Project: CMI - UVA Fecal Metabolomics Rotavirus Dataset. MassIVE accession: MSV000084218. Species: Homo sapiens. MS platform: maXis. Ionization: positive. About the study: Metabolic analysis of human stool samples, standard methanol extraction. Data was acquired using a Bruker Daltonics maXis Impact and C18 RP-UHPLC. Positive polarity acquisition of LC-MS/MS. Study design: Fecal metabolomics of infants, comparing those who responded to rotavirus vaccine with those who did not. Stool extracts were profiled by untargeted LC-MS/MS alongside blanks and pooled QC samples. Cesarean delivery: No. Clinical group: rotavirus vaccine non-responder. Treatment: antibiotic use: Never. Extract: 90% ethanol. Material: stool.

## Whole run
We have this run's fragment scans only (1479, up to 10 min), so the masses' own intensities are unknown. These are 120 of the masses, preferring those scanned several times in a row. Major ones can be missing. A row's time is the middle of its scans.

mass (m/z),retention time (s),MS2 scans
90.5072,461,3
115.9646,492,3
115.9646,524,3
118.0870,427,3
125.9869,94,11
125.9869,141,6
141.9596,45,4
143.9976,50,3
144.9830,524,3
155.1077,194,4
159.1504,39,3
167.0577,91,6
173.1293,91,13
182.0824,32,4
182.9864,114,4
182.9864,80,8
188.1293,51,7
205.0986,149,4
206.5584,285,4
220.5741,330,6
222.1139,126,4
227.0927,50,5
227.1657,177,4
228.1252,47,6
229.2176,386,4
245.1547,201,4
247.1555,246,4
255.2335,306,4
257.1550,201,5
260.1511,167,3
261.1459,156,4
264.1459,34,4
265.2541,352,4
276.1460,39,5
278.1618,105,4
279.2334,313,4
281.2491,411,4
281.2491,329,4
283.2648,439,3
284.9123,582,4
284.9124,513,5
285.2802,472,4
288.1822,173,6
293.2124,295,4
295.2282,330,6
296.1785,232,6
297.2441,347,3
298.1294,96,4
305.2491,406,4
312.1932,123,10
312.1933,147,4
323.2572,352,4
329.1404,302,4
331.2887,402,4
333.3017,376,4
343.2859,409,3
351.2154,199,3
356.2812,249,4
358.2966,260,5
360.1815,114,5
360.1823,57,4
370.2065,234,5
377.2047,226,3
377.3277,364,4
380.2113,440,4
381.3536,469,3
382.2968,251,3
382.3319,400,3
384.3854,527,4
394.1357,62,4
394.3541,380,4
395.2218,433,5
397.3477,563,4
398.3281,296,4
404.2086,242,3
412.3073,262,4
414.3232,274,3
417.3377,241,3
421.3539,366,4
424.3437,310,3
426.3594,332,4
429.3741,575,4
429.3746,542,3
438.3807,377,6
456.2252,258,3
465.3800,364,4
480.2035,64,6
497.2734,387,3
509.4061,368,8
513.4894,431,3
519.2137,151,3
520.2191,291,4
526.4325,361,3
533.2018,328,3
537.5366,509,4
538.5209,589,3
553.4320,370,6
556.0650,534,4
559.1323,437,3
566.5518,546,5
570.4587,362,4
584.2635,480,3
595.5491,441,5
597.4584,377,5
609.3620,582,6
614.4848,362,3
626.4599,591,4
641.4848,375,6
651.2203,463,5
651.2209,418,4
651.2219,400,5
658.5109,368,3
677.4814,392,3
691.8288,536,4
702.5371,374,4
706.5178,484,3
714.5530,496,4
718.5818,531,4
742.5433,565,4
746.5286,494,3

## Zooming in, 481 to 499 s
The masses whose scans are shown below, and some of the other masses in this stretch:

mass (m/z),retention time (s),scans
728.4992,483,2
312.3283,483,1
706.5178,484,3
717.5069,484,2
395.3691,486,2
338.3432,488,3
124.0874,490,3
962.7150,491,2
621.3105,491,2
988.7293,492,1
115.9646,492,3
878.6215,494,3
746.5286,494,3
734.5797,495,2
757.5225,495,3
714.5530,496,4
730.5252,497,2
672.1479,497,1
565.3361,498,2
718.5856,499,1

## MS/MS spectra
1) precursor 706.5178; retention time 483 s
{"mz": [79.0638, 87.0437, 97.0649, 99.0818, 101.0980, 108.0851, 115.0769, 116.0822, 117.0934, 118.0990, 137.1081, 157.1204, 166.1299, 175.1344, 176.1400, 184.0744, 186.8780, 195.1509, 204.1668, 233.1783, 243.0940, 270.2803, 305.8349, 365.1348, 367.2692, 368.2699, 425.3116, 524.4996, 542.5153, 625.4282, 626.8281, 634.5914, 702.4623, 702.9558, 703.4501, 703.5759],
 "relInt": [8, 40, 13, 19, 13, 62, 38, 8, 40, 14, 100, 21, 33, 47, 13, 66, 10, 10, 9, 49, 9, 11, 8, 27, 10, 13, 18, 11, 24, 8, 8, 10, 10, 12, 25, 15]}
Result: By mass alone: 137.1081 C8H13N2+, 99.0818 C6H11O+, 87.0437 C4H7O2+.

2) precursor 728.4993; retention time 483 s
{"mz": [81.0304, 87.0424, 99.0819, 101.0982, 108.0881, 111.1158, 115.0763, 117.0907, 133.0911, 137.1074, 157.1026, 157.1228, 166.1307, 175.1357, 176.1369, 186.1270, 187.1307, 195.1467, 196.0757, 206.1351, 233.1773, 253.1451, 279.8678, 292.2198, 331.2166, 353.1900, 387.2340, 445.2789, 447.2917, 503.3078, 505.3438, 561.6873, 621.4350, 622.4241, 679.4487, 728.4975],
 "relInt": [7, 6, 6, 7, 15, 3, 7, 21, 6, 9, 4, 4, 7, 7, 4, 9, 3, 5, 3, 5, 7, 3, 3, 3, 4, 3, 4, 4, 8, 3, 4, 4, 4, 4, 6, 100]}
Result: By mass alone: 157.1026 C12H13+, 137.1074 C8H13N2+, 115.0763 C6H11O2+.

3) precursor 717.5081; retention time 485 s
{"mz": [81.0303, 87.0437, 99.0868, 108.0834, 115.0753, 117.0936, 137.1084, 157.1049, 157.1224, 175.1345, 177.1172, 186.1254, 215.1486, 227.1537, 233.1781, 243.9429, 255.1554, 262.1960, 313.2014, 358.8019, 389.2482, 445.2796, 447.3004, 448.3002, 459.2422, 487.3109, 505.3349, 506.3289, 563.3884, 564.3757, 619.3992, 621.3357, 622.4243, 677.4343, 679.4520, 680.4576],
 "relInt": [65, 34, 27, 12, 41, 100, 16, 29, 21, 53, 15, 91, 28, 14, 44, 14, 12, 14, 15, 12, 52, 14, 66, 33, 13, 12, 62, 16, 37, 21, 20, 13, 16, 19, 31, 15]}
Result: By mass alone: 137.1084 C8H13N2+, 87.0437 C4H7O2+.

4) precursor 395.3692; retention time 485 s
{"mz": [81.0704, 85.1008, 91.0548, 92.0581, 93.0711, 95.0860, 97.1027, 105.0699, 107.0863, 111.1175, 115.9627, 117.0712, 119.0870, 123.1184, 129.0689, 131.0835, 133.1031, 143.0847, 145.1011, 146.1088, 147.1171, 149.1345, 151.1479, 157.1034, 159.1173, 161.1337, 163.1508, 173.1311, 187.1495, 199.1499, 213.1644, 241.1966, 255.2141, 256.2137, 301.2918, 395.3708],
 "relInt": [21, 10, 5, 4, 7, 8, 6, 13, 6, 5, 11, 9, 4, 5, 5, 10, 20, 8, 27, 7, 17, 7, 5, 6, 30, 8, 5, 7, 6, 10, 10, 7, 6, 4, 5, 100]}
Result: Tentative composition C29H47+. Class: Steroids and steroid derivatives.
Chance of each structure: Ikshusterol, CCC(CCC(C)C1CCC2C3C(O)C=C4CC(O)CCC4(C)C3CCC12C)C(C)C as [M+H-2H2O]+: 19%; Stigmast-4-ene-3,6-diol, CCC(CCC(C)C1CCC2C3CC(O)C4=CC(O)CCC4(C)C3CCC12C)C(C)C as [M+H-2H2O]+: 4%; CCC(CCC(C)C1CCC2C3C=CC4=CC=CCC4(C)C3CCC12C)C(C)C as [M+H]+: 4%; something else: 73%
Peaks: 395.3708 C29H47+ precursor; 301.2918 C22H37+ loss of C7H10; 241.1966 C18H25+; 213.1644 C16H21+; 199.1499 C15H19+; 187.1495 C14H19+; 161.1337 C12H17+; 159.1173 C12H15+; 147.1171 C11H15+; 145.1011 C11H13+; 123.1184 C9H15+; 119.0870 C9H11+; 117.0712 C9H9+; 111.1175 C8H15+; 107.0863 C8H11+; 105.0699 C8H9+; 95.0860 C7H11+; 93.0711 C7H9+; 91.0548 C7H7+; 85.1008 C6H13+; 81.0704 C6H9+

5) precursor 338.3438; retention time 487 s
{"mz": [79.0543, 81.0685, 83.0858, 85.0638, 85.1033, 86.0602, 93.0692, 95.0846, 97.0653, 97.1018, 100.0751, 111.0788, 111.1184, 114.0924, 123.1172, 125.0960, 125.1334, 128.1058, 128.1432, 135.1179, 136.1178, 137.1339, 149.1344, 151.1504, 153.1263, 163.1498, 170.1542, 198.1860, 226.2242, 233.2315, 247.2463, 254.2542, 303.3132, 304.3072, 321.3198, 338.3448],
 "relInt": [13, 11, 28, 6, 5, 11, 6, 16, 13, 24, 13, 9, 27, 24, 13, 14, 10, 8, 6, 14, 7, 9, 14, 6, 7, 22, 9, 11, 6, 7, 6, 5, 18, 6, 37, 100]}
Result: The ion is C22H44NO+.
Peaks: 338.3448 C22H44NO+ precursor; 198.1860 C12H24NO+; 170.1542 C10H20NO+; 163.1498 C12H19+; 137.1339 C10H17+; 135.1179 C10H15+; 128.1432 C8H18N+; 125.1334 C9H17+; 125.0960 C8H13O+; 123.1172 C9H15+; 114.0924 C6H12NO+; 111.1184 C8H15+; 97.1018 C7H13+; 97.0653 C6H9O+; 86.0602 C4H8NO+; 83.0858 C6H11+; 79.0543 C6H7+

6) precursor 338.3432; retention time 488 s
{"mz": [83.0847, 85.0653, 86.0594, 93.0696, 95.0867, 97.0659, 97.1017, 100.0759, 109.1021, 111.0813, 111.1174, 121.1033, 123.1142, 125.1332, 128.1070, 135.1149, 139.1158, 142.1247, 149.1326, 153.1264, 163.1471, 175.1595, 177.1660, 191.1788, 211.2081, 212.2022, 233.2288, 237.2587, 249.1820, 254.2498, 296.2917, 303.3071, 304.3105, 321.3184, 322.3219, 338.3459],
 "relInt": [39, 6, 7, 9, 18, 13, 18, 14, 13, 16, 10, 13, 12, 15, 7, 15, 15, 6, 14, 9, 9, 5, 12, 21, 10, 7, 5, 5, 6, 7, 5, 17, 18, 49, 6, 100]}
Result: Neutral losses: H2O + NH3 to 303.3071. By mass alone: 125.1332 C9H17+, 111.1174 C8H15+, 111.0813 C7H11O+, 109.1021 C8H13+, 97.1017 C7H13+, 97.0659 C6H9O+, 95.0867 C7H11+, 93.0696 C7H9+, 85.0653 C5H9O+.

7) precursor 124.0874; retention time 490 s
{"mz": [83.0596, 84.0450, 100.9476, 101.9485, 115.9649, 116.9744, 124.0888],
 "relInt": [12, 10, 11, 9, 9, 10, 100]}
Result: The ion is C6H10N3+. A better scan would help confirm this.

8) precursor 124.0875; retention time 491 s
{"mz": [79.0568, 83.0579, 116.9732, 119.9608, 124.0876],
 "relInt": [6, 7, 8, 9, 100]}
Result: Tentative composition C6H10N3+.

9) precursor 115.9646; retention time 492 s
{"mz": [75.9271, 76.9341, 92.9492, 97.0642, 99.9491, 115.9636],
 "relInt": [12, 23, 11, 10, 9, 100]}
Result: Reads as inorganic or metal-containing ion.

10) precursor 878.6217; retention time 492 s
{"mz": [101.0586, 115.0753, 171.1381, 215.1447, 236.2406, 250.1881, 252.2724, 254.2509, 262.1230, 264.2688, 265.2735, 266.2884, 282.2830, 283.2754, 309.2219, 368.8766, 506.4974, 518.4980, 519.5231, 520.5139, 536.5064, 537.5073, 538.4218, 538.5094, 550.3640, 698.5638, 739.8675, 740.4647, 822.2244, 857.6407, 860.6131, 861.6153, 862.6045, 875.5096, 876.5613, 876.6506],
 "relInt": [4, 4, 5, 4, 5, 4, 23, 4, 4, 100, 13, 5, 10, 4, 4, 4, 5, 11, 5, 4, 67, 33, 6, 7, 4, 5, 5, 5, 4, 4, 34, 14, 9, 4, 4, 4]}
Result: Tentatively the lipid Hex2Cer 34:1;O3 (C46H87NO14, [M+H]+).
Peaks: 860.6131 C46H86NO13+ loss of H2O; 698.5638 C40H76NO8+; 536.5064 C34H66NO3+; 518.4980 C34H64NO2+; 506.4974 C33H64NO2+; 264.2688 C18H34N+; 262.1230 C18H16NO+; 215.1447 C15H19O+; 171.1381 C10H19O2+

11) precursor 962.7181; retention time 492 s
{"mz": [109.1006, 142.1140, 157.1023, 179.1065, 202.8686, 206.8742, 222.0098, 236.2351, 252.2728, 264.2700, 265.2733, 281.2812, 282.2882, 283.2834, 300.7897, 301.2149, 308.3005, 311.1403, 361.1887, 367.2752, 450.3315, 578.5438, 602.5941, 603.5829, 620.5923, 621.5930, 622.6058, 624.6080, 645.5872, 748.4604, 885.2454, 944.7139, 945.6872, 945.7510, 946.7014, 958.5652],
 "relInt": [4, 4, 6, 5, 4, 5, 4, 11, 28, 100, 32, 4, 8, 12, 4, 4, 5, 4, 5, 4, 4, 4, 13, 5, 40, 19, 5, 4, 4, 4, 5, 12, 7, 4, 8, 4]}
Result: Tentatively the lipid Hex2Cer 40:1;O3 (C52H99NO14, [M+H]+).

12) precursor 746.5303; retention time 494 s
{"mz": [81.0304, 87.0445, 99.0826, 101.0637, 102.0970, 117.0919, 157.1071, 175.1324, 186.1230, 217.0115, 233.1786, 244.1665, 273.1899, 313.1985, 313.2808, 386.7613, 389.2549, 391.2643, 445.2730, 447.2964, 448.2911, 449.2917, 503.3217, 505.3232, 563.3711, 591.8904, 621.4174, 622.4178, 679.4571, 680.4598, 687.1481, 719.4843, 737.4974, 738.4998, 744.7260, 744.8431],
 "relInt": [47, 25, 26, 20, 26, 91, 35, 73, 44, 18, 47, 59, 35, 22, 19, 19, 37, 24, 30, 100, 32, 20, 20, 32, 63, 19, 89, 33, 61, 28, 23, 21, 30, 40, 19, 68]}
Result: By mass alone: 117.0919 C6H13O2+, 87.0445 C4H7O2+.

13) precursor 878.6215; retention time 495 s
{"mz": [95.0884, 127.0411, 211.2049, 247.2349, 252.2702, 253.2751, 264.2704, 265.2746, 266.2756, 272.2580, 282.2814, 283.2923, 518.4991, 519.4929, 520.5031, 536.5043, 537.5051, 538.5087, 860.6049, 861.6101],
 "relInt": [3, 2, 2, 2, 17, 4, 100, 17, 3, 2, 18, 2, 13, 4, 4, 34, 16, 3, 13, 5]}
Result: Tentatively the lipid Hex2Cer 34:1;O3 (C46H87NO14, [M+H]+). A better scan would help confirm this.
Peaks: 536.5043 C34H66NO3+; 282.2814 C18H36NO+; 264.2704 C18H34N+; 252.2702 C17H34N+

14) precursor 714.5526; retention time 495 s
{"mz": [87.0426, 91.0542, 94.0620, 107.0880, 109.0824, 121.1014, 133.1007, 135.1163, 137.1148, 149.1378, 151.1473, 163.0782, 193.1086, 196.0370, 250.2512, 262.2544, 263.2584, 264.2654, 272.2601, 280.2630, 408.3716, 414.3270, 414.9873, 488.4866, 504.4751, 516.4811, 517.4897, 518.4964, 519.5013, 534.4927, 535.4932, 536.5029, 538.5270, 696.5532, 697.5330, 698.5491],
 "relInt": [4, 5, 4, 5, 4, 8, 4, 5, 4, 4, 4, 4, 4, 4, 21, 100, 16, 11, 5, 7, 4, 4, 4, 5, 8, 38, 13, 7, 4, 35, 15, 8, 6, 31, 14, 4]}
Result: Probably HexCer 34:2;O3, C40H75NO9, as [M+H]+. A better scan would help confirm this.
Peaks: 534.4927 C34H64NO3+; 518.4964 C34H64NO2+; 517.4897 C34H63NO2+•; 516.4811 C34H62NO2+; 488.4866 C33H62NO+; 272.2601 C16H34NO2+; 262.2544 C18H32N+; 193.1086 C8H17O5+; 121.1014 C9H13+; 91.0542 C7H7+

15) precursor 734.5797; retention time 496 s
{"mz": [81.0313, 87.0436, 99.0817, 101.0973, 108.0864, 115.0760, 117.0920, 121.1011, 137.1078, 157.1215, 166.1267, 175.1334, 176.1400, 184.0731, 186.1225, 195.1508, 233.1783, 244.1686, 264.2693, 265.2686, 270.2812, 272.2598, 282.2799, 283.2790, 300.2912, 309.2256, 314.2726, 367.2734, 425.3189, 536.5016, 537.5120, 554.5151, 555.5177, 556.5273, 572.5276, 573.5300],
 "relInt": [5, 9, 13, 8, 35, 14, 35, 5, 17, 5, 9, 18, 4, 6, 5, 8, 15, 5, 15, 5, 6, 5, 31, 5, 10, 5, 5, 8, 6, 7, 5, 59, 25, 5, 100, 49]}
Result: C40H80NO10+; most likely C40H79NO10 as [M+H]+. No structure assigned.
Peaks: 572.5276 C34H70NO5+; 554.5151 C34H68NO4+; 300.2912 C18H38NO2+; 282.2799 C18H36NO+; 272.2598 C16H34NO2+; 270.2812 C17H36NO+; 264.2693 C18H34N+; 233.1783 C15H23NO+•; 175.1334 C9H19O3+; 121.1011 C9H13+; 117.0920 C6H13O2+; 115.0760 C6H11O2+; 101.0973 C6H13O+; 99.0817 C6H11O+; 87.0436 C4H7O2+

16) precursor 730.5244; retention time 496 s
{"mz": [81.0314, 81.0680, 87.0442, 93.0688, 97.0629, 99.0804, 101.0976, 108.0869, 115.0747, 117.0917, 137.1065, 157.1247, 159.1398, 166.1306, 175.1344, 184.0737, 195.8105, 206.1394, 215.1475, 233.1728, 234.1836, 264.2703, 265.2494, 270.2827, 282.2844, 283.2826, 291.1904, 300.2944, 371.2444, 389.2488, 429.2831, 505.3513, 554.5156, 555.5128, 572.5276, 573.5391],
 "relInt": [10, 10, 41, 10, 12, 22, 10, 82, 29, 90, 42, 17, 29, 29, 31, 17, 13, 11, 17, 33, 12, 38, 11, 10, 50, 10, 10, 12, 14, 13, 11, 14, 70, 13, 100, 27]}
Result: By mass alone: 117.0917 C6H13O2+, 87.0442 C4H7O2+.

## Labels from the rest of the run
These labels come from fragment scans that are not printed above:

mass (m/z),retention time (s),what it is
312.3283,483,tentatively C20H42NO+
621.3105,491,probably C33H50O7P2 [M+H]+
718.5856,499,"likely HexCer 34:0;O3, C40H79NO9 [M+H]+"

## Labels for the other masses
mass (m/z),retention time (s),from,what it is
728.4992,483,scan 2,unknown
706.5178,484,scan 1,unknown
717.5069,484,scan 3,unknown
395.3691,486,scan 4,tentatively C29H47+
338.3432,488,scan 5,C22H44NO+
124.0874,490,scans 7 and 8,probably C6H10N3+
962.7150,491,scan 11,"tentatively Hex2Cer 40:1;O3, C52H99NO14 [M+H]+"
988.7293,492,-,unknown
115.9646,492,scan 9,probably an inorganic or metal-containing ion
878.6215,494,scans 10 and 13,"tentatively Hex2Cer 34:1;O3, C46H87NO14 [M+H]+"
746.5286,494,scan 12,unknown
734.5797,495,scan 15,probably C40H79NO10 [M+H]+
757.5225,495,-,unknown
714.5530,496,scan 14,"likely HexCer 34:2;O3, C40H75NO9 [M+H]+"
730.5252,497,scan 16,unknown
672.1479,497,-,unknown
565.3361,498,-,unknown